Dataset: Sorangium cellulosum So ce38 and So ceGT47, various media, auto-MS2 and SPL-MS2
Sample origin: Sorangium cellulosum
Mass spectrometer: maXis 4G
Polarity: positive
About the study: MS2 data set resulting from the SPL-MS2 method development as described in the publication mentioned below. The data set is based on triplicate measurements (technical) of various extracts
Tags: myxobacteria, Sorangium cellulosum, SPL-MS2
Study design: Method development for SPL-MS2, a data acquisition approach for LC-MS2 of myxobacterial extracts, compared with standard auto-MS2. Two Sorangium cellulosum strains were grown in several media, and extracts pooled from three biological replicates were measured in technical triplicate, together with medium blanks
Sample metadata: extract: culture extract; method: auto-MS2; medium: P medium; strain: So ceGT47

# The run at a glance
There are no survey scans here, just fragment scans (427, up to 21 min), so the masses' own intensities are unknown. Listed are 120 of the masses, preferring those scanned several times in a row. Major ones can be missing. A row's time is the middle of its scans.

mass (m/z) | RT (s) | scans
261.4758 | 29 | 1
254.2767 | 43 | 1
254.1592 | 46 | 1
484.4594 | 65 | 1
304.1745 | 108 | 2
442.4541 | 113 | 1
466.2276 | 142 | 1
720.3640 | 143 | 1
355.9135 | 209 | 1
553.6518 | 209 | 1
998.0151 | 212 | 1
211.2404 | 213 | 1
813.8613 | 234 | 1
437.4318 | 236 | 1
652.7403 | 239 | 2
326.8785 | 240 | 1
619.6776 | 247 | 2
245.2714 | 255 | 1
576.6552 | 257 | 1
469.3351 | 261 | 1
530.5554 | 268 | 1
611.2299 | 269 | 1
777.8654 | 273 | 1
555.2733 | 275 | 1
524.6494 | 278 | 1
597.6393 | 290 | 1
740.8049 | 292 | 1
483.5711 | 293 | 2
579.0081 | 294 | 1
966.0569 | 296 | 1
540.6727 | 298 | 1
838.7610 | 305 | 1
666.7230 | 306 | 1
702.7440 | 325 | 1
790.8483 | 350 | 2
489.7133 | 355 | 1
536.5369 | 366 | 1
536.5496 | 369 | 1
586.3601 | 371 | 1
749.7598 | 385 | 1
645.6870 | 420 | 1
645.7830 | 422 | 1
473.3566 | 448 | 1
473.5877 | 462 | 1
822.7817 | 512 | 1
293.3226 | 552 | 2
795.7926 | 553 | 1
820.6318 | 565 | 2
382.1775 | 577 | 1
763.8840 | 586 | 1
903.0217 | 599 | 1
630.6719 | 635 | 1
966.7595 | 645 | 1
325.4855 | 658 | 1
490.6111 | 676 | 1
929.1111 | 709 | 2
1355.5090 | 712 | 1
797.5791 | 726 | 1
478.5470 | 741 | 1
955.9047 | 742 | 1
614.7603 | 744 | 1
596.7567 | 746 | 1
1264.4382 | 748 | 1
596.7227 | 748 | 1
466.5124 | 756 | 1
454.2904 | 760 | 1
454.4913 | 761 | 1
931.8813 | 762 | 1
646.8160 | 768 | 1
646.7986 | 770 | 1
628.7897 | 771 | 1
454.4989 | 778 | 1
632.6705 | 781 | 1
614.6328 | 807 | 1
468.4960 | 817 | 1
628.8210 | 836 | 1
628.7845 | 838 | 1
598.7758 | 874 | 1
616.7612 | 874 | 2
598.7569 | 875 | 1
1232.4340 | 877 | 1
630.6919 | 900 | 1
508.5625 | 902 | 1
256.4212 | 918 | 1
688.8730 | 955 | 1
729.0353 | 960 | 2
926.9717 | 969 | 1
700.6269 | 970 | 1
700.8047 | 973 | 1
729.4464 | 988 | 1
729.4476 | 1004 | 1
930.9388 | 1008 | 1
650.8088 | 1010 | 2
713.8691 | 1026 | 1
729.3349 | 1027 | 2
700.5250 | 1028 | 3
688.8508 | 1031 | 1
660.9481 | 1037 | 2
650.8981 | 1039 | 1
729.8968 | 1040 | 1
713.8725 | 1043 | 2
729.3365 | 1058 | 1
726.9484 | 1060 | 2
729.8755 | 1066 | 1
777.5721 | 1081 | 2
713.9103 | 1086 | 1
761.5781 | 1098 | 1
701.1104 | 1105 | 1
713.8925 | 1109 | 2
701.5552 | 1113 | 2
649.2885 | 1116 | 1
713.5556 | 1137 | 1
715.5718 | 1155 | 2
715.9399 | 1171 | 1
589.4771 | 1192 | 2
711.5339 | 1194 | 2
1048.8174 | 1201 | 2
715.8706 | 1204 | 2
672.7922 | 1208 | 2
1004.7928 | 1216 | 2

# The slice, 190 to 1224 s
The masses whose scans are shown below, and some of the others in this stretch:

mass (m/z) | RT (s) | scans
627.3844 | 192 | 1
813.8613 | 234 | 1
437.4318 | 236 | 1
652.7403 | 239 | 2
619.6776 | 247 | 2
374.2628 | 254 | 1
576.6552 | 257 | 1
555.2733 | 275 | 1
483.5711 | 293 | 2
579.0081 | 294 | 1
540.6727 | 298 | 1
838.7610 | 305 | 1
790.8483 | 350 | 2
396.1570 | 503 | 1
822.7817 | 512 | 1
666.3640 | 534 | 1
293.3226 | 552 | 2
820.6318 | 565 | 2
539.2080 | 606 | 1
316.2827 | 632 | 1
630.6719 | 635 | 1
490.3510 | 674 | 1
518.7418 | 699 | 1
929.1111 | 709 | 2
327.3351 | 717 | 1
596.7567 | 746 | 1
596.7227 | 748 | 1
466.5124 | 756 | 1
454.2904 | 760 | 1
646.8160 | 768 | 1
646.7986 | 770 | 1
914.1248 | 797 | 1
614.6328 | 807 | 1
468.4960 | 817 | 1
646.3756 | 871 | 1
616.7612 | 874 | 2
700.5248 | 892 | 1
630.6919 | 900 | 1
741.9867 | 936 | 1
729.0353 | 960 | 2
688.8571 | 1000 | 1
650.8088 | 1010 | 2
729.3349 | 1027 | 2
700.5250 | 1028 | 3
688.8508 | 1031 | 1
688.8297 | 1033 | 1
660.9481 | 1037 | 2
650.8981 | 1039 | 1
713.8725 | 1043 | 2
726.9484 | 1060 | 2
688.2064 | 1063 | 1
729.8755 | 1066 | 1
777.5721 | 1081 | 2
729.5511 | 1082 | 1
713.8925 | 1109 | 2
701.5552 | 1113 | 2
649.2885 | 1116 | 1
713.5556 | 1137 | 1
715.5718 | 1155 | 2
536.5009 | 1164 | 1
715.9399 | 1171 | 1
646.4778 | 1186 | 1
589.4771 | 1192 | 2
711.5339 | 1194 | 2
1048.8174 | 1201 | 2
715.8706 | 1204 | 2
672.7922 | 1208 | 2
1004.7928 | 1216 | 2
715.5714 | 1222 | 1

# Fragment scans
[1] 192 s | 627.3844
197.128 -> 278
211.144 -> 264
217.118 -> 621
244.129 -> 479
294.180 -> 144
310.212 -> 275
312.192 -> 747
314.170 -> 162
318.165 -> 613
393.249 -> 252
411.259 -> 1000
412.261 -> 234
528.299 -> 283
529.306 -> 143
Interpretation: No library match. No confident formula.

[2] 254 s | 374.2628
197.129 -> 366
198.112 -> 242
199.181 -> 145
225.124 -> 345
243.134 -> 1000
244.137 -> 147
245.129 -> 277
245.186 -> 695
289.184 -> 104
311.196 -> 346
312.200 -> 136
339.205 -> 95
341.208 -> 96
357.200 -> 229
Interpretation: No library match. Ranked ion formulas (unconfirmed): C18H36N3O5+, score 0.41.

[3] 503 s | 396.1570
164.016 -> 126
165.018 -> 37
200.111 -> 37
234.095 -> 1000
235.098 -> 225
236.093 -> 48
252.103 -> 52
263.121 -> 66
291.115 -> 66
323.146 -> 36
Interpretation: Ion formula probably C18H26N3O5S+.
Peak assignments: m/z 164.016 C8H6NOS+ | m/z 234.095 C13H16NOS+ (C5H10N2O4 lost) | m/z 236.093 C9H18NO4S+ (C9H8N2O lost) | m/z 263.121 C14H19N2OS+ (C4H7NO4 lost) | m/z 291.115 C15H19N2O2S+ (C3H7NO3 lost)

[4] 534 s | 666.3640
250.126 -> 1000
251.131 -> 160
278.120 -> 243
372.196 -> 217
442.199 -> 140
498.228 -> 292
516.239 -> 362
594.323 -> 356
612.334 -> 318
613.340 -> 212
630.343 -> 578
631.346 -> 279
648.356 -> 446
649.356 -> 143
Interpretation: Level 3: related to the [M+H]+ ion of Thuggacin B, CC=C(C)C=C(C)C(O)C(C)C(O)C1OC(=O)C(CCCCCC)=Cc2csc(n2)C(C)C(O)CC(O)C=CC=CCC1O, with +H2O2 (+34.0055 Da). That gives C35H55NO9S ([M+H]+). The link is tentative.
Peak assignments: m/z 250.126 C14H20NOS+ | m/z 278.120 C15H20NO2S+ | m/z 442.199 C22H34O7S+• | m/z 594.323 C35H48NO5S+ | m/z 612.334 C35H50NO6S+ (3 H2O lost) | m/z 613.340 C32H53O9S+ (C3H3N lost) | m/z 630.343 C35H52NO7S+ (2 H2O lost) | m/z 648.356 C35H54NO8S+ (H2O lost)

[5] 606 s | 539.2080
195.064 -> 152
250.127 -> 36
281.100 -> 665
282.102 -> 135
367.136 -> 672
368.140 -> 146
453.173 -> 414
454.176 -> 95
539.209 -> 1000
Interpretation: Ion formula C24H36NaO12+; adduct and structure open.
Peak assignments: m/z 195.064 C10H11O4+ | m/z 539.209 C24H36NaO12+ (precursor)

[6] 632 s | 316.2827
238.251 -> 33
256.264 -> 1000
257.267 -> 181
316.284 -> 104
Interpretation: C18H38NO3+; most likely C18H37NO3 as [M+H]+. No structure assigned.
Peak assignments: m/z 256.264 C16H34NO+ (C2H4O2 lost) | m/z 316.284 C18H38NO3+ (precursor)

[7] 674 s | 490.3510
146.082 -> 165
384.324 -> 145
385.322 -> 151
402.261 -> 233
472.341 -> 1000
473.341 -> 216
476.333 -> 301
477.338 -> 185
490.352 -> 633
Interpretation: Level 4: C29H48NO5+.
Peak assignments: m/z 146.082 C6H12NO3+ | m/z 384.324 C26H42NO+ (C3H6O4 lost) | m/z 402.261 C24H36NO4+ (C5H12O lost) | m/z 472.341 C29H46NO4+ (H2O lost) | m/z 476.333 C28H46NO5+ (CH2 lost) | m/z 490.352 C29H48NO5+ (precursor)

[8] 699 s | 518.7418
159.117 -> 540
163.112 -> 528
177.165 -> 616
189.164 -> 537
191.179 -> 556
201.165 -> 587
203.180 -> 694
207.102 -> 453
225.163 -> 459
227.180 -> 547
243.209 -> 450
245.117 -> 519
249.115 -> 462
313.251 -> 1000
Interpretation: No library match. No confident formula. Small ions: 159.117 C12H15+.

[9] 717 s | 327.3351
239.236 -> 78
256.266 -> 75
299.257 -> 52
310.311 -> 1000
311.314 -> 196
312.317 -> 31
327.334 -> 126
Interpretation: C20H43N2O+; most likely C20H42N2O as [M+H]+. No structure assigned. Likely class: Fatty Acyls.
Peak assignments: m/z 239.236 C16H31O+ (C4H12N2 lost) | m/z 310.311 C20H40NO+ (NH3 lost) | m/z 327.334 C20H43N2O+ (precursor)

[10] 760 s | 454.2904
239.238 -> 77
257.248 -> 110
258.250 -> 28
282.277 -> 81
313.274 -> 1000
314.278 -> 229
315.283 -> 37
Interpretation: [M+H]+ of LPE 16:0, C21H44NO7P (rule-based lipid annotation).
Peak assignments: m/z 239.238 C16H31O+ | m/z 257.248 C16H33O2+ (C5H12NO5P lost) | m/z 282.277 C18H36NO+ (C3H9O6P lost) | m/z 313.274 C19H37O3+ (C2H8NO4P lost)

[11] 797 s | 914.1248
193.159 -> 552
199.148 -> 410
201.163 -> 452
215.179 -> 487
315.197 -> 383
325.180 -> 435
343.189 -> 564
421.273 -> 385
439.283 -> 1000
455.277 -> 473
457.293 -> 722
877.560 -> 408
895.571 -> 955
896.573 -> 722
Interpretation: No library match. No confident formula.

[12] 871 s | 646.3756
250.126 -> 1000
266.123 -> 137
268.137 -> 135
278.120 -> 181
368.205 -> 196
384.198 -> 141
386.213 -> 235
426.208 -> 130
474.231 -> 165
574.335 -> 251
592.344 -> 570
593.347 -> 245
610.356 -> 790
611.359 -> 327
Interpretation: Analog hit: Thuggacin C | CC=C(C)C=C(C)C(O)C(C)C1OC(=O)C(CCCCCC)=Cc2csc(n2)C(C)C(O)CC(O)C=CC=CCC(O)C1O | [M+H]+ | delta +14.0157 | +CH2. So [M+H]+ of C36H55NO7S. Likely change: one more CH2 (methylated form or homolog).
Peak assignments: m/z 250.126 C14H20NOS+ | m/z 278.120 C15H20NO2S+ | m/z 384.198 C23H30NO2S+ | m/z 386.213 C23H32NO2S+ | m/z 426.208 C25H32NO3S+ | m/z 474.231 C26H36NO5S+ (C10H20O2 lost) | m/z 574.335 C36H48NO3S+ | m/z 592.344 C36H50NO4S+ (3 H2O lost) | m/z 610.356 C36H52NO5S+ (2 H2O lost)

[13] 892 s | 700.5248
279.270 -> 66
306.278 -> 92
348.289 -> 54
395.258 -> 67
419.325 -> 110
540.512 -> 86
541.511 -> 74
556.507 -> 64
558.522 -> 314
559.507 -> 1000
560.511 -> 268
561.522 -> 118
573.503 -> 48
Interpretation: Ion formula C39H75NO7P+; adduct and structure open. Likely class: Glycerophospholipids.
Peak assignments: m/z 306.278 C20H36NO+ | m/z 348.289 C22H38NO2+ | m/z 419.325 C23H48O4P+ | m/z 540.512 C37H66NO+ | m/z 556.507 C37H66NO2+ | m/z 559.507 C37H67O3+ (C2H8NO4P lost) | m/z 561.522 C37H69O3+ (C2H6NO4P lost)

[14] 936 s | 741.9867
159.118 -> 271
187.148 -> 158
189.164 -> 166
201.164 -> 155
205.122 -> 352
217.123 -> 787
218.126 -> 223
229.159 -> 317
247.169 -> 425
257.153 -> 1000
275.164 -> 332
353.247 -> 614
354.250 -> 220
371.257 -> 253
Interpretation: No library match. No confident formula.

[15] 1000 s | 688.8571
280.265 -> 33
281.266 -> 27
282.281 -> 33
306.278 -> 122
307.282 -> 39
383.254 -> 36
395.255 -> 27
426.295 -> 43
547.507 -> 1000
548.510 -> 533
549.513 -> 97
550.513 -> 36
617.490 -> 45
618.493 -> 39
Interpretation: Reads as inorganic or metal-containing ion.

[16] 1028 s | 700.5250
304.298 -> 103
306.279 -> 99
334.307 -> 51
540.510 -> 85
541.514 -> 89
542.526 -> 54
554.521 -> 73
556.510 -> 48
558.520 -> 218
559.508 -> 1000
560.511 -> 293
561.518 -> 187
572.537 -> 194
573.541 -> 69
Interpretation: C39H75NO7P+; most likely C39H74NO7P as [M+H]+. No structure assigned. Likely class: Glycerophospholipids.
Peak assignments: m/z 304.298 C21H38N+ | m/z 306.279 C20H36NO+ | m/z 556.510 C37H66NO2+ | m/z 559.508 C37H67O3+ (C2H8NO4P lost)

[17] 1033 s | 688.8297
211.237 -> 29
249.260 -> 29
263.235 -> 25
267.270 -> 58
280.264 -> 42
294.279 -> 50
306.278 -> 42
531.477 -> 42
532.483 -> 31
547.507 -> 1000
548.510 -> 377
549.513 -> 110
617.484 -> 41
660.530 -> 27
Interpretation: Reads as inorganic or metal-containing ion.

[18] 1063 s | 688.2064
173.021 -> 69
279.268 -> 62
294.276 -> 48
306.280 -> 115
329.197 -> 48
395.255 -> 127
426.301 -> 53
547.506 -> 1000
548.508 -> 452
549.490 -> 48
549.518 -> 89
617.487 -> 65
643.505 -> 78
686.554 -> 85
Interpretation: Ion formula probably C29H38NO18+. Much of the strong signal is not assigned to this ion.

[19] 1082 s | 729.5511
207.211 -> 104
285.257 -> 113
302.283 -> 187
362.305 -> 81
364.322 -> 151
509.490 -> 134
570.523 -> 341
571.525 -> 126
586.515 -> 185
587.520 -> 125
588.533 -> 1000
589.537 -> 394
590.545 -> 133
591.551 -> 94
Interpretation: [M+H]+ of PE-Cer 38:3;O3, C40H77N2O7P.
Peak assignments: m/z 207.211 C15H27+ | m/z 285.257 C21H33+ | m/z 302.283 C21H36N+ | m/z 362.305 C23H40NO2+ | m/z 364.322 C23H42NO2+ | m/z 509.490 C33H65O3+ | m/z 570.523 C38H68NO2+ | m/z 588.533 C38H70NO3+ (C2H8NO4P lost)

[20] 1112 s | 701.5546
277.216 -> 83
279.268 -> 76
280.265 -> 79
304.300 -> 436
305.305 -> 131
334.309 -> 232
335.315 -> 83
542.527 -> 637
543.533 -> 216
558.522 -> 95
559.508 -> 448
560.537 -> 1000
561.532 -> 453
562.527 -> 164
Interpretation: Tentatively the lipid PE-Cer 37:2;O2 (C39H77N2O6P, [M+H]+).
Peak assignments: m/z 277.216 C18H29O2+ | m/z 279.268 C19H35O+ | m/z 280.265 C18H34NO+ | m/z 304.300 C21H38N+ | m/z 334.309 C22H40NO+ | m/z 542.527 C37H68NO+ | m/z 558.522 C37H68NO2+ | m/z 560.537 C37H70NO2+ (C2H8NO4P lost) | m/z 561.532 C36H69N2O2+ (C3H9O4P lost)

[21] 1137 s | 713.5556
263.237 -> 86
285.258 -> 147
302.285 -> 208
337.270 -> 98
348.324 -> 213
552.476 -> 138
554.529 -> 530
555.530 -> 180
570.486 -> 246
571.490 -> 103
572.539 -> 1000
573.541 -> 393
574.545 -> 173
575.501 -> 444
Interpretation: C40H78N2O6P+; most likely C40H77N2O6P as [M+H]+. No structure assigned. Likely class: Organic phosphoric acids and derivatives.
Peak assignments: m/z 263.237 C18H31O+ | m/z 285.258 C21H33+ | m/z 302.285 C21H36N+ | m/z 348.324 C23H42NO+ | m/z 554.529 C38H68NO+ | m/z 570.486 C37H64NO3+ | m/z 572.539 C38H70NO2+ (C2H8NO4P lost)

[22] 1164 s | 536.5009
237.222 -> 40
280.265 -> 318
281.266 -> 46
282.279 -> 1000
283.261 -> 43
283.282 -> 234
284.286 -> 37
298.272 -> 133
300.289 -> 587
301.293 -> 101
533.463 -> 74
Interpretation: Ion formula C34H66NO3+; adduct and structure open.
Peak assignments: m/z 237.222 C16H29O+ | m/z 280.265 C18H34NO+ | m/z 282.279 C18H36NO+ | m/z 283.261 C18H35O2+ | m/z 298.272 C18H36NO2+ | m/z 300.289 C18H38NO2+

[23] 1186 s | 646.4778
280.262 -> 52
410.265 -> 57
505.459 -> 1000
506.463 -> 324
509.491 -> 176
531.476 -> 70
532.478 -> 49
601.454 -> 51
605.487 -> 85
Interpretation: Ion formula C35H69NO7P+; adduct and structure open. Likely class: Glycerophospholipids.
Peak assignments: m/z 280.262 C18H34NO+ | m/z 410.265 C19H41NO6P+ | m/z 505.459 C33H61O3+ (C2H8NO4P lost) | m/z 509.491 C33H65O3+ (C2H4NO4P lost)

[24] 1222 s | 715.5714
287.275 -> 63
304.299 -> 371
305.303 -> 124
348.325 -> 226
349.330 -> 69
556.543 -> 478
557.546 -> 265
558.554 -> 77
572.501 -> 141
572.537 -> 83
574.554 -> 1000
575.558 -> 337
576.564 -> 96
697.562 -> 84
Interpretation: Tentatively the lipid PE-Cer 38:2;O2 (C40H79N2O6P, [M+H]+).
Peak assignments: m/z 287.275 C21H35+ | m/z 304.299 C21H38N+ | m/z 348.325 C23H42NO+ | m/z 556.543 C38H70NO+ | m/z 574.554 C38H72NO2+ (C2H8NO4P lost) | m/z 697.562 C40H78N2O5P+ (H2O lost)

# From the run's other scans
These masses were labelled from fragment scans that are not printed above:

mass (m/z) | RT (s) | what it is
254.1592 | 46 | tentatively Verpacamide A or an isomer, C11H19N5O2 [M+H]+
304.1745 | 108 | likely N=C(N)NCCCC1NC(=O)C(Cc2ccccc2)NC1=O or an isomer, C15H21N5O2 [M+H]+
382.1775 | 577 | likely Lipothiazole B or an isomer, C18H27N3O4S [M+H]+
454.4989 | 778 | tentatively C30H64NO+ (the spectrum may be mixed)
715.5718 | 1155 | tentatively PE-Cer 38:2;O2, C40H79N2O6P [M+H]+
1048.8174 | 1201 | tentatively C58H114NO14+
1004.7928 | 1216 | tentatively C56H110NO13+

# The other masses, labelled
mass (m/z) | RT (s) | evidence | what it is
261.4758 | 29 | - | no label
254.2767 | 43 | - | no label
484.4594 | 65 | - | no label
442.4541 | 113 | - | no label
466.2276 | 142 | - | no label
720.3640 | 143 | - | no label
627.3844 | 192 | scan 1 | no label
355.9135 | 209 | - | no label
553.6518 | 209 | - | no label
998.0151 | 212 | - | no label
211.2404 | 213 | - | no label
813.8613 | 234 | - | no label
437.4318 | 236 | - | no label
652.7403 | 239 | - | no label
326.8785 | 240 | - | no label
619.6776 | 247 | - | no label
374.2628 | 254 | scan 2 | no label
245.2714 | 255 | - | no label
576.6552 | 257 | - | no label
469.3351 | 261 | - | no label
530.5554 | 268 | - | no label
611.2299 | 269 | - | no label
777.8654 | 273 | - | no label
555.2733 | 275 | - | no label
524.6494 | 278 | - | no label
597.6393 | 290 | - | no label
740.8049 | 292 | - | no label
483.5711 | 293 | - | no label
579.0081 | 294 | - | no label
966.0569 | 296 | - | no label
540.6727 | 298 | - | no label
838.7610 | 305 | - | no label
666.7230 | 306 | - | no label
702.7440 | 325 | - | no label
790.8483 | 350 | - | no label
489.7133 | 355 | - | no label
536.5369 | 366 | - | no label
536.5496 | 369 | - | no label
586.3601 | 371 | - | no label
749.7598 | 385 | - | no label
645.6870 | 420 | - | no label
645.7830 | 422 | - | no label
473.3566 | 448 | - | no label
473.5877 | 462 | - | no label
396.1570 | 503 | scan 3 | tentatively C18H26N3O5S+
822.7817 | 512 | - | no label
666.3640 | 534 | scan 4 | probably C35H55NO9S [M+H]+
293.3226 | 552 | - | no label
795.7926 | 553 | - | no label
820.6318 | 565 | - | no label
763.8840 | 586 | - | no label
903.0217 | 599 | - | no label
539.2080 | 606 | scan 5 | C24H36NaO12+
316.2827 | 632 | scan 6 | probably C18H37NO3 [M+H]+
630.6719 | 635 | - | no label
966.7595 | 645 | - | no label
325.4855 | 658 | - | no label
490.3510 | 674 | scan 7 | C29H48NO5+
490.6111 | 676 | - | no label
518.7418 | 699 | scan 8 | no label
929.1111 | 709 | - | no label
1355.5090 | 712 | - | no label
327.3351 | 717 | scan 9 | probably C20H42N2O [M+H]+
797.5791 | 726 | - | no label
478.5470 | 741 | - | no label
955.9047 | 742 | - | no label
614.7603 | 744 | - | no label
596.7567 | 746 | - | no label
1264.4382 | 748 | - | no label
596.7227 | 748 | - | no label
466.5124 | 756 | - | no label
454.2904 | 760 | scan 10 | LPE 16:0, C21H44NO7P [M+H]+
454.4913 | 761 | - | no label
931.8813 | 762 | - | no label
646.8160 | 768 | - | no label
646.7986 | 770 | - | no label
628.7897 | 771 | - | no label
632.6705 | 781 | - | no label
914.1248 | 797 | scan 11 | no label
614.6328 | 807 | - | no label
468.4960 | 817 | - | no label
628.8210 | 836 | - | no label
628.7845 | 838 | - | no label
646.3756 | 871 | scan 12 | probably C36H55NO7S [M+H]+
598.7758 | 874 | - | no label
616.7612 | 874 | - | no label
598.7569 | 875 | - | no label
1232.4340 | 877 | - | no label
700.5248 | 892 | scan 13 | C39H75NO7P+
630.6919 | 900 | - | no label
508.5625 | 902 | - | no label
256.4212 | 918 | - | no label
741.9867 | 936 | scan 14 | no label
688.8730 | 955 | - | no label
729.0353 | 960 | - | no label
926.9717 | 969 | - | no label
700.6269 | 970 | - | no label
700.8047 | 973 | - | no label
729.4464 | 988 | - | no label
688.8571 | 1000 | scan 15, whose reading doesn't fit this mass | no label
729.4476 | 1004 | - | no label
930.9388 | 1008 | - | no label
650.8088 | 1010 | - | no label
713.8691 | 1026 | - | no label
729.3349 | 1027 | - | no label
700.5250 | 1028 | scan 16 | probably C39H74NO7P [M+H]+
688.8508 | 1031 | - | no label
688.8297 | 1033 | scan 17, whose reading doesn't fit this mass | no label
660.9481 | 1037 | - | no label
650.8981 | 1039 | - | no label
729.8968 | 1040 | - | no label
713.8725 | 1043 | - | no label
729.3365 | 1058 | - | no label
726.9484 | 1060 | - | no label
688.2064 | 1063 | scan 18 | tentatively C29H38NO18+ (the spectrum may be mixed)
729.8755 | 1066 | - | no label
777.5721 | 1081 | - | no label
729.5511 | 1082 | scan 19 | PE-Cer 38:3;O3, C40H77N2O7P [M+H]+
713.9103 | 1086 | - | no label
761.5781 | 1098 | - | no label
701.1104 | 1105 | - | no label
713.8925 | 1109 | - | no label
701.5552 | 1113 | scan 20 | tentatively PE-Cer 37:2;O2, C39H77N2O6P [M+H]+
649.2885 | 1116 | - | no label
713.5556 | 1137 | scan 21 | probably C40H77N2O6P [M+H]+
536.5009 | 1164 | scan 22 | C34H66NO3+
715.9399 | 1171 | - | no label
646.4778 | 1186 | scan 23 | C35H69NO7P+
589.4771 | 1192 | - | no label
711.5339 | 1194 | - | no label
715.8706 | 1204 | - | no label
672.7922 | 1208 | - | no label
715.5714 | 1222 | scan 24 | tentatively PE-Cer 38:2;O2, C40H79N2O6P [M+H]+